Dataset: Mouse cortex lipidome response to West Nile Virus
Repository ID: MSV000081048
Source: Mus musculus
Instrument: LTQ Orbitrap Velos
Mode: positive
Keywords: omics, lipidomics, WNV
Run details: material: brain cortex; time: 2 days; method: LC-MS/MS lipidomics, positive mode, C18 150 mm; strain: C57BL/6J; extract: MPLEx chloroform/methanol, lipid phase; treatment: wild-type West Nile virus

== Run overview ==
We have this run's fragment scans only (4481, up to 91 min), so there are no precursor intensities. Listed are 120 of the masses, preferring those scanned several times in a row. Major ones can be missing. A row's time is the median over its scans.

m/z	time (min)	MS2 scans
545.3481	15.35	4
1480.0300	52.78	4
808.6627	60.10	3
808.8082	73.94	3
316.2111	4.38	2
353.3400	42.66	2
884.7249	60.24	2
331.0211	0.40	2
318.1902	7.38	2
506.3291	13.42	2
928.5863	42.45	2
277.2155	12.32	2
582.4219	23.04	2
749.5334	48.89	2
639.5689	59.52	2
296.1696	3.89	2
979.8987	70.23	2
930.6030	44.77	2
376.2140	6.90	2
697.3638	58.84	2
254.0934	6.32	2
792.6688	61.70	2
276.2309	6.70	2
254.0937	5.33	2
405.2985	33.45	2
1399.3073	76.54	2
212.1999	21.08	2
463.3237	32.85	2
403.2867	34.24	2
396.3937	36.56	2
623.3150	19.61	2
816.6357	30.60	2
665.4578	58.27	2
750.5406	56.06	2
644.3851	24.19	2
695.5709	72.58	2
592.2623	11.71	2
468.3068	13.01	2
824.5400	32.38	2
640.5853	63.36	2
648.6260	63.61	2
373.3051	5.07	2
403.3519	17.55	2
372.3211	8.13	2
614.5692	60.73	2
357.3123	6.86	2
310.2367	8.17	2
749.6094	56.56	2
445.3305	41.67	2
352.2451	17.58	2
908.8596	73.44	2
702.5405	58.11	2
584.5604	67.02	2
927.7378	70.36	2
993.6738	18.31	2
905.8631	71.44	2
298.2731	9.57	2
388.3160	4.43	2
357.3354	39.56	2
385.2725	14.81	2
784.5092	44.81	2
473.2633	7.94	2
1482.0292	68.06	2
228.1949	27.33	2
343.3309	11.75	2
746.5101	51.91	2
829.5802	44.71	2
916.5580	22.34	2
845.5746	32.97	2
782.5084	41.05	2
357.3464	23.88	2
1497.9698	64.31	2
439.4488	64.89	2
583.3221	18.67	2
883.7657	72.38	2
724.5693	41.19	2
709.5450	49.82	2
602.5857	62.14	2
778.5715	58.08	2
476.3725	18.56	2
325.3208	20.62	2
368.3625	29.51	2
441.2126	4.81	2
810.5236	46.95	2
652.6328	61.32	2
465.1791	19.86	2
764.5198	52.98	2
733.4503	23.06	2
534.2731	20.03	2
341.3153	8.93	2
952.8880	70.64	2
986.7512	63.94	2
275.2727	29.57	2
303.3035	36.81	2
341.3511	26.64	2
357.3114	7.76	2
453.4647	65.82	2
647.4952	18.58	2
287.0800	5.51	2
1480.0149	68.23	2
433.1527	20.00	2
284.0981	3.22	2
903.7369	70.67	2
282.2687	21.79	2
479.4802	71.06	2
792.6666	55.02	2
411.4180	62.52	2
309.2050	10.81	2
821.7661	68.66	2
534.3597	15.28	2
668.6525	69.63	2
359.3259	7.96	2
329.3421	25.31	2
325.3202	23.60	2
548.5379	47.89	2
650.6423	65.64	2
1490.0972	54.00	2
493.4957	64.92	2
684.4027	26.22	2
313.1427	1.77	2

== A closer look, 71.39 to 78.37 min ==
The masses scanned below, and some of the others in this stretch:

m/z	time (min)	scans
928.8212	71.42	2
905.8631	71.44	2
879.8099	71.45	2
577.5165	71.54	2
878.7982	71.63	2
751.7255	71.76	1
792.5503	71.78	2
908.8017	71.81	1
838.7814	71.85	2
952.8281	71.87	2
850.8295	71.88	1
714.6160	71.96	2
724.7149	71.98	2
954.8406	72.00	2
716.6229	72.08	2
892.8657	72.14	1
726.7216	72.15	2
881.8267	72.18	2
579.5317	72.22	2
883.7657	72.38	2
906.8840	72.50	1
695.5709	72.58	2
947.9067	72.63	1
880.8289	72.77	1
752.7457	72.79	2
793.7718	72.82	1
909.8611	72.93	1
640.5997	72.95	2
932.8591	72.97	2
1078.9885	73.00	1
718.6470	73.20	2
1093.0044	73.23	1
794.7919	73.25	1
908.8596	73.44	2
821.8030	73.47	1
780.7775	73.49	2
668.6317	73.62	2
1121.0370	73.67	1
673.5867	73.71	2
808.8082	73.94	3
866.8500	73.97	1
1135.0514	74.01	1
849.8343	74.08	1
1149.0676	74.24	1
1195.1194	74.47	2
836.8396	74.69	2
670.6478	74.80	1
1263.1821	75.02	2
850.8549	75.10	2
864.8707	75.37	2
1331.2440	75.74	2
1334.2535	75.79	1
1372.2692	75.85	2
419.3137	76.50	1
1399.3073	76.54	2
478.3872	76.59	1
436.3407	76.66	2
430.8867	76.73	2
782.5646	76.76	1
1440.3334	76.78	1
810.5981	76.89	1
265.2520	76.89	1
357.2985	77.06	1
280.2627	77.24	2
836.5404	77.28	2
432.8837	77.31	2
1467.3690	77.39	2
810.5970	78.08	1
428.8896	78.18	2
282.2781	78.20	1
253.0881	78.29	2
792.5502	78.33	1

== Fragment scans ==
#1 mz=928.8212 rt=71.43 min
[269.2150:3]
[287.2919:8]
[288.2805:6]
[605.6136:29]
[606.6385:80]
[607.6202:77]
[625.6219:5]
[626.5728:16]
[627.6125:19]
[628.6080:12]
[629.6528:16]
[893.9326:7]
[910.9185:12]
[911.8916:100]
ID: Best ion formula, uncertain: C59H108NO6+. What was isolated is the M+2 isotope of that ion.

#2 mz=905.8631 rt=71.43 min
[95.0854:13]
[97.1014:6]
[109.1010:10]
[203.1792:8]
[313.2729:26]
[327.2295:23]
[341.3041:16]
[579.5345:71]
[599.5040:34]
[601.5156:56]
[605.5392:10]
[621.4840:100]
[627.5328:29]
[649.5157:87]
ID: Best ion formula, uncertain: C57H113N2O5+. This ion alone may not settle the call.

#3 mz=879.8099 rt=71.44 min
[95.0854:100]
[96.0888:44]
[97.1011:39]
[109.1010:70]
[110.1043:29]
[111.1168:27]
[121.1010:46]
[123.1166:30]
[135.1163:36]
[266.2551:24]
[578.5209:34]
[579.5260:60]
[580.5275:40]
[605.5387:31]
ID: Best ion formula, uncertain: C54H107N2O6+. A better scan would help confirm this.
Annotated peaks:
95.0854 = C7H11+
97.1011 = C7H13+
109.1010 = C8H13+
111.1168 = C8H15+
121.1010 = C9H13+
123.1166 = C9H15+
135.1163 = C10H15+
580.5275 = C36H70NO4+
605.5387 = C38H71NO4+•

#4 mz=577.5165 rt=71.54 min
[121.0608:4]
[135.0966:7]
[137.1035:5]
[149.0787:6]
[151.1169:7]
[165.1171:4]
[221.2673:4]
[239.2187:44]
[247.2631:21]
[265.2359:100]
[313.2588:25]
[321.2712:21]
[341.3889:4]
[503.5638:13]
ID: The ion is C37H69O4+. A better scan would help confirm this.

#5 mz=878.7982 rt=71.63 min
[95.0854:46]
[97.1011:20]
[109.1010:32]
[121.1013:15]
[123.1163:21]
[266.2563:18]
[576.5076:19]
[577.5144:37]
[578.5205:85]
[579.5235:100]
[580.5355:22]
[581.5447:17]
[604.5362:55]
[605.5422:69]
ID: Low-mass fragments fit 123.1163 C9H15+, 121.1013 C9H13+, 109.1010 C8H13+, 97.1011 C7H13+, 95.0854 C7H11+. No confident formula. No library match.

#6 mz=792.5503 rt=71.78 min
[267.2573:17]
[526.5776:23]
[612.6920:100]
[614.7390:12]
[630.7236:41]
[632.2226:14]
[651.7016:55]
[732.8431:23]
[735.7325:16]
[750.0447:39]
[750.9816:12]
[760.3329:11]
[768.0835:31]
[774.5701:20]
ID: The ion is C45H79NO8P+. A better scan would help confirm this.

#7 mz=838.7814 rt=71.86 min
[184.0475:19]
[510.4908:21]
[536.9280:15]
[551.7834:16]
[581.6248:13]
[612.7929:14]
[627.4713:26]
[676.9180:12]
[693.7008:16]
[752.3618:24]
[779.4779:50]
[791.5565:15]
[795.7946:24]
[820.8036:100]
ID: Best ion formula, uncertain: C52H104NO6+.

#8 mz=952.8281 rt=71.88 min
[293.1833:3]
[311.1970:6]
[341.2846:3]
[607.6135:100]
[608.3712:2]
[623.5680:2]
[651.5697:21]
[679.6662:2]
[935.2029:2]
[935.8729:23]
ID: The ion is C61H110NO6+. A better scan would help confirm this.

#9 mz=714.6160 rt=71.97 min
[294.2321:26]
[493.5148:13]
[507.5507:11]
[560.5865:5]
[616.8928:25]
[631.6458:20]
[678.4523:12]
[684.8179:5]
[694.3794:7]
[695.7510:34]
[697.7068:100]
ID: Best ion formula, uncertain: C49H80NO2+. A better scan would help confirm this.

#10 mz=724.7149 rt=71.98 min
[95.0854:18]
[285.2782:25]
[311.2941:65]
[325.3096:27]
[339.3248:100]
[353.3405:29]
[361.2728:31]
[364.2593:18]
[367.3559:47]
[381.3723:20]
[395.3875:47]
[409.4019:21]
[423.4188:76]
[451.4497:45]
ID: Tentatively 2-hexadecanoyloxytetradecyl hexadecanoate, CCCCCCCCCCCCCCCC(=O)OCC(CCCCCCCCCCCC)OC(=O)CCCCCCCCCCCCCCC or a related isomer (C46H90O4, [M+NH4]+).
Annotated peaks:
95.0854 = C7H11+
285.2782 = C18H37O2+
311.2941 = C20H39O2+
325.3096 = C21H41O2+
339.3248 = C22H43O2+
353.3405 = C23H45O2+
367.3559 = C24H47O2+
381.3723 = C25H49O2+
395.3875 = C26H51O2+
409.4019 = C27H53O2+
423.4188 = C28H55O2+
451.4497 = C30H59O2+

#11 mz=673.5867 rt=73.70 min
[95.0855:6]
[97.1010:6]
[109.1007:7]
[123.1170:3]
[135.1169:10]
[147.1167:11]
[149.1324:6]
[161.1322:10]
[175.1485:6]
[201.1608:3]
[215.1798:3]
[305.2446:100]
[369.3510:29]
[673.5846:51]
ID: Likely formula C45H78O2 ([M+Na]+, ion C45H78NaO2+). Likely class: Steroids and steroid derivatives.
Annotated peaks:
95.0855 = C7H11+
97.1010 = C7H13+
109.1007 = C8H13+
135.1169 = C10H15+
147.1167 = C11H15+
149.1324 = C11H17+
161.1322 = C12H17+
175.1485 = C13H19+
305.2446 = C18H34NaO2+
369.3510 = C27H45+
673.5846 = C45H78NaO2+ precursor

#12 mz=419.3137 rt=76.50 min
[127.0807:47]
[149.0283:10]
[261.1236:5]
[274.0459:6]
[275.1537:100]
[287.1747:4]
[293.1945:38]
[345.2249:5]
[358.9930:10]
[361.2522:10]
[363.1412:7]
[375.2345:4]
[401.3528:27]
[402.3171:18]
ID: Best ion formula, uncertain: C26H43O4+. A better scan would help confirm this. Much of the strong signal is not assigned to this ion.

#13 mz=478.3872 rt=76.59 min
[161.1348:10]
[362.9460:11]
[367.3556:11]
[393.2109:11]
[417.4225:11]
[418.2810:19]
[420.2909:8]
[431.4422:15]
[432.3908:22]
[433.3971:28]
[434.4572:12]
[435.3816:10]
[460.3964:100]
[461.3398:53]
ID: Best ion formula, uncertain: C29H52NO4+. Much of the strong signal is not assigned to this ion.

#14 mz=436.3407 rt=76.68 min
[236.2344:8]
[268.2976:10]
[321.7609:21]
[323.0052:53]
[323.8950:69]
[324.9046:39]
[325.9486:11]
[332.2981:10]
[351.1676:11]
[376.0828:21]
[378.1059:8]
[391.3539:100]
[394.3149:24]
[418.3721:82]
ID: Best ion formula, uncertain: C26H46NO4+. A better scan would help confirm this. Much of the strong signal is not assigned to this ion.

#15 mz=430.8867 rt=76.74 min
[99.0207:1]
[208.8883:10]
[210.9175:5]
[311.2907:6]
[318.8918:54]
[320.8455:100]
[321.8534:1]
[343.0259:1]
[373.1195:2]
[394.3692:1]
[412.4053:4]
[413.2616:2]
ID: Likely inorganic or metal-containing ion.

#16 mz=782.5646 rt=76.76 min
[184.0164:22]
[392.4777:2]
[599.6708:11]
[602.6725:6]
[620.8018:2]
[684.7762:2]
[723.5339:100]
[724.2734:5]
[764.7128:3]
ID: A weak lead: PC 34:1, C42H82NO8P, [M+Na]+. A better scan would help confirm this.
Annotated peaks:
723.5339 = C42H76O7P+

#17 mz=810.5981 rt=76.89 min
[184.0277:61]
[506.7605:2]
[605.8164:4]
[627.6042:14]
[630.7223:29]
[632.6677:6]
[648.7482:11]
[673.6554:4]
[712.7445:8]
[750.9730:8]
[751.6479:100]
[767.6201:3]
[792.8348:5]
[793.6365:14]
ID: Best ion formula, uncertain: C46H85NO8P+. Much of the strong signal is not assigned to this ion.

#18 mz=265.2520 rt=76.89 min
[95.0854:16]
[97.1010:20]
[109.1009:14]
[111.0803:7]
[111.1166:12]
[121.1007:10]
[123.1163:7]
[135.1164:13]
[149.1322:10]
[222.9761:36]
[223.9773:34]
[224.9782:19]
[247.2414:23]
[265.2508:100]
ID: The ion is C18H33O+. Likely class: Fatty Acyls.
Annotated peaks:
95.0854 = C7H11+
97.1010 = C7H13+
109.1009 = C8H13+
111.0803 = C7H11O+
111.1166 = C8H15+
121.1007 = C9H13+
123.1163 = C9H15+
135.1164 = C10H15+
149.1322 = C11H17+
247.2414 = C18H31+
265.2508 = C18H33O+ precursor

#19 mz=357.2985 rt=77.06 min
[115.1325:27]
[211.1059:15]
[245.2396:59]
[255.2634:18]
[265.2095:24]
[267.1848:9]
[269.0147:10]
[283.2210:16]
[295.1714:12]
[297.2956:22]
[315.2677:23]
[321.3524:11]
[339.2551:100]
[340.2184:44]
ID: The ion is C21H41O4+. A better scan would help confirm this. Much of the strong signal is not assigned to this ion.

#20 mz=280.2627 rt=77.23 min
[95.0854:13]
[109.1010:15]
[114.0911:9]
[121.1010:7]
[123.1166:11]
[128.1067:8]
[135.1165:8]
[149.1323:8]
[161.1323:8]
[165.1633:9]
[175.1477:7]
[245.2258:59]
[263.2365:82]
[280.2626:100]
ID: Likely formula C18H33NO ([M+H]+, ion C18H34NO+). Likely class: Fatty Acyls.
Annotated peaks:
95.0854 = C7H11+
109.1010 = C8H13+
114.0911 = C6H12NO+
121.1010 = C9H13+
123.1166 = C9H15+
128.1067 = C7H14NO+
135.1165 = C10H15+
149.1323 = C11H17+
165.1633 = C12H21+
245.2258 = C18H29+
263.2365 = C18H31O+
280.2626 = C18H34NO+ precursor

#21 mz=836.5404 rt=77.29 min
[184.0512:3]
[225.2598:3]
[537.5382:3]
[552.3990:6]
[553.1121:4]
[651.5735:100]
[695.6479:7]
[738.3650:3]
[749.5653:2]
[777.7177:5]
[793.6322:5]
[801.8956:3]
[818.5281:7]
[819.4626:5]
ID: Best ion formula, uncertain: C46H79NO10P+. A better scan would help confirm this.

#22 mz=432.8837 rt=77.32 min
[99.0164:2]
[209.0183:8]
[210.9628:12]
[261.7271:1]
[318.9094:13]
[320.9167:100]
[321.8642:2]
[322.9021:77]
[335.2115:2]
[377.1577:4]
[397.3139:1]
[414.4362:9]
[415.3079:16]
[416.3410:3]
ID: Likely inorganic or metal-containing ion.

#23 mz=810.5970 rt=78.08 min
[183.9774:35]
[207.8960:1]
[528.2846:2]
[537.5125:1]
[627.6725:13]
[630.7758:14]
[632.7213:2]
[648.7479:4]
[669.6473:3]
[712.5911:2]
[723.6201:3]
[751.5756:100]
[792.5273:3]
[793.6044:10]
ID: Best ion formula, uncertain: C46H85NO8P+. Much of the strong signal is not assigned to this ion.

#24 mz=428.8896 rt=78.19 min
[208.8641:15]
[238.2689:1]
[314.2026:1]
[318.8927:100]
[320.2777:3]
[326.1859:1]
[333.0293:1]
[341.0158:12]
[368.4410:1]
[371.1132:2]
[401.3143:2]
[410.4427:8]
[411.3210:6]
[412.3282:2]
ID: Likely inorganic or metal-containing ion. A better scan would help confirm this.

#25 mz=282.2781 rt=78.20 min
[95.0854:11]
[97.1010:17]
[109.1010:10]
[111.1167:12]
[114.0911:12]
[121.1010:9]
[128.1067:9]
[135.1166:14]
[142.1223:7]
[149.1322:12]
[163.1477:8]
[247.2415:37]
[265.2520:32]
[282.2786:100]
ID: A weak lead: FA 18:1 amide, C18H35NO, [M+H]+.
Annotated peaks:
95.0854 = C7H11+
97.1010 = C7H13+
109.1010 = C8H13+
111.1167 = C8H15+
114.0911 = C6H12NO+
121.1010 = C9H13+
128.1067 = C7H14NO+
135.1166 = C10H15+
142.1223 = C8H16NO+
149.1322 = C11H17+
247.2415 = C18H31+
265.2520 = C18H33O+
282.2786 = C18H36NO+ precursor

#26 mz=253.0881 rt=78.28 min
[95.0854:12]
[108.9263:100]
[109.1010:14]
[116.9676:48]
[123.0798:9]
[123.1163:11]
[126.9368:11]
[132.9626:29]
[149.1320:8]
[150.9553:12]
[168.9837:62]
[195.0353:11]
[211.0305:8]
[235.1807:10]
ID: Low-mass fragments fit 149.1320 C11H17+, 123.1163 C9H15+, 109.1010 C8H13+, 95.0854 C7H11+. No confident formula. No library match.

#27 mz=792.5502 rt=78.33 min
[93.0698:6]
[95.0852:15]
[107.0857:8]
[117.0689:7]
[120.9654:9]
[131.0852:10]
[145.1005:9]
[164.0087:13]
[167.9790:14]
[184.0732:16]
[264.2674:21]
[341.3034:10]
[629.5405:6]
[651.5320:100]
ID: The ion is C45H79NO8P+.

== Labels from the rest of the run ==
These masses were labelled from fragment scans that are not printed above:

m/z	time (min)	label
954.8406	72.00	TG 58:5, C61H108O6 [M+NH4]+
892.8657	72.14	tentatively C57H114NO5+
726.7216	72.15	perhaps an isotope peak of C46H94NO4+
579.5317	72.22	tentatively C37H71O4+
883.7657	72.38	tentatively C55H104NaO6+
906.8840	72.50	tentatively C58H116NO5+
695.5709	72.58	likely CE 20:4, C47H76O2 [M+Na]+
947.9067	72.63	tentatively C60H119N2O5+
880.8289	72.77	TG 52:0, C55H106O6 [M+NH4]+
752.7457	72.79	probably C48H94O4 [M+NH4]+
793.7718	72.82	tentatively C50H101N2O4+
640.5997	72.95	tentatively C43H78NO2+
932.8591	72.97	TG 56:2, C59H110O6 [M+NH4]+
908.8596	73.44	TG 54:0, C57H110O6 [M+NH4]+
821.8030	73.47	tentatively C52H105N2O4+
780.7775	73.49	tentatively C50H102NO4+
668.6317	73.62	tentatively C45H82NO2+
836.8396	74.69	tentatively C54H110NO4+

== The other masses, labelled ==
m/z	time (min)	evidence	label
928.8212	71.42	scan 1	perhaps an isotope peak of C59H108NO6+
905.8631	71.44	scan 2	tentatively C57H113N2O5+
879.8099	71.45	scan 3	tentatively C54H107N2O6+
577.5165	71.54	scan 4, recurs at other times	probably C37H69O4+ (perhaps background, or a peak's tail)
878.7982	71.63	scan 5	unknown
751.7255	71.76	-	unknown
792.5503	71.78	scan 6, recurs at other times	probably C45H79NO8P+ (perhaps background, or a peak's tail)
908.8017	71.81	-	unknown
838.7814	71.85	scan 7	tentatively C52H104NO6+
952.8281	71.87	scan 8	probably C61H110NO6+
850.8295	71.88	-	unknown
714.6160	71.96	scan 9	tentatively C49H80NO2+
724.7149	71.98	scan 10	tentatively 2-hexadecanoyloxytetradecyl hexadecanoate or an isomer, C46H90O4 [M+NH4]+
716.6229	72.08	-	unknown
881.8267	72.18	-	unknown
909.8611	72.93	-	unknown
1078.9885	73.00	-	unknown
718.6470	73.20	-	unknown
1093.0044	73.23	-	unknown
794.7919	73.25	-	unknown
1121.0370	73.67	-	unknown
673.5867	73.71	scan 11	probably C45H78O2 [M+Na]+
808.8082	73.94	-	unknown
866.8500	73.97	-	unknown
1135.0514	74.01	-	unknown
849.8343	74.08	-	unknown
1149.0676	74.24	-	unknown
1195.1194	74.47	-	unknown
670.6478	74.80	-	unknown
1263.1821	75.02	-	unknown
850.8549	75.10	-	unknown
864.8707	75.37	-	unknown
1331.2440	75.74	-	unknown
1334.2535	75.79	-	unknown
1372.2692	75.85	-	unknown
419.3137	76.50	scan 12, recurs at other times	tentatively C26H43O4+ (the spectrum may be mixed) (perhaps background, or a peak's tail)
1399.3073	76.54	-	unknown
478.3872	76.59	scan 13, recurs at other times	tentatively C29H52NO4+ (the spectrum may be mixed) (perhaps background, or a peak's tail)
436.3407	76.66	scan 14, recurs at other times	tentatively C26H46NO4+ (the spectrum may be mixed) (perhaps background, or a peak's tail)
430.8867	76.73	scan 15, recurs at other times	probably an inorganic or metal-containing ion (perhaps background, or a peak's tail)
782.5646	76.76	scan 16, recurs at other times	tentatively PC 34:1, C42H82NO8P [M+Na]+ (perhaps background, or a peak's tail)
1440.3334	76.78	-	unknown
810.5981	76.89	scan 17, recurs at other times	tentatively C46H85NO8P+ (the spectrum may be mixed) (perhaps background, or a peak's tail)
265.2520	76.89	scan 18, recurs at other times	C18H33O+ (perhaps background, or a peak's tail)
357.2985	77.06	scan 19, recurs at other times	probably C21H41O4+ (the spectrum may be mixed) (perhaps background, or a peak's tail)
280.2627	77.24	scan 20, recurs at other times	probably C18H33NO [M+H]+ (perhaps background, or a peak's tail)
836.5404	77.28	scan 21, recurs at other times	tentatively C46H79NO10P+ (perhaps background, or a peak's tail)
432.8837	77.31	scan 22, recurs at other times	probably an inorganic or metal-containing ion (perhaps background, or a peak's tail)
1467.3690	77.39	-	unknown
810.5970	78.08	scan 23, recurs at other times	tentatively C46H85NO8P+ (the spectrum may be mixed) (perhaps background, or a peak's tail)
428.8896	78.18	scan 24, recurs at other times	probably an inorganic or metal-containing ion (perhaps background, or a peak's tail)
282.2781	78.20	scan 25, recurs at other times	tentatively FA 18:1 amide, C18H35NO [M+H]+, usually a lab contaminant (perhaps background, or a peak's tail)
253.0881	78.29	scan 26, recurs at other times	unknown (perhaps background, or a peak's tail)
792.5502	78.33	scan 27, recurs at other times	probably C45H79NO8P+ (perhaps background, or a peak's tail)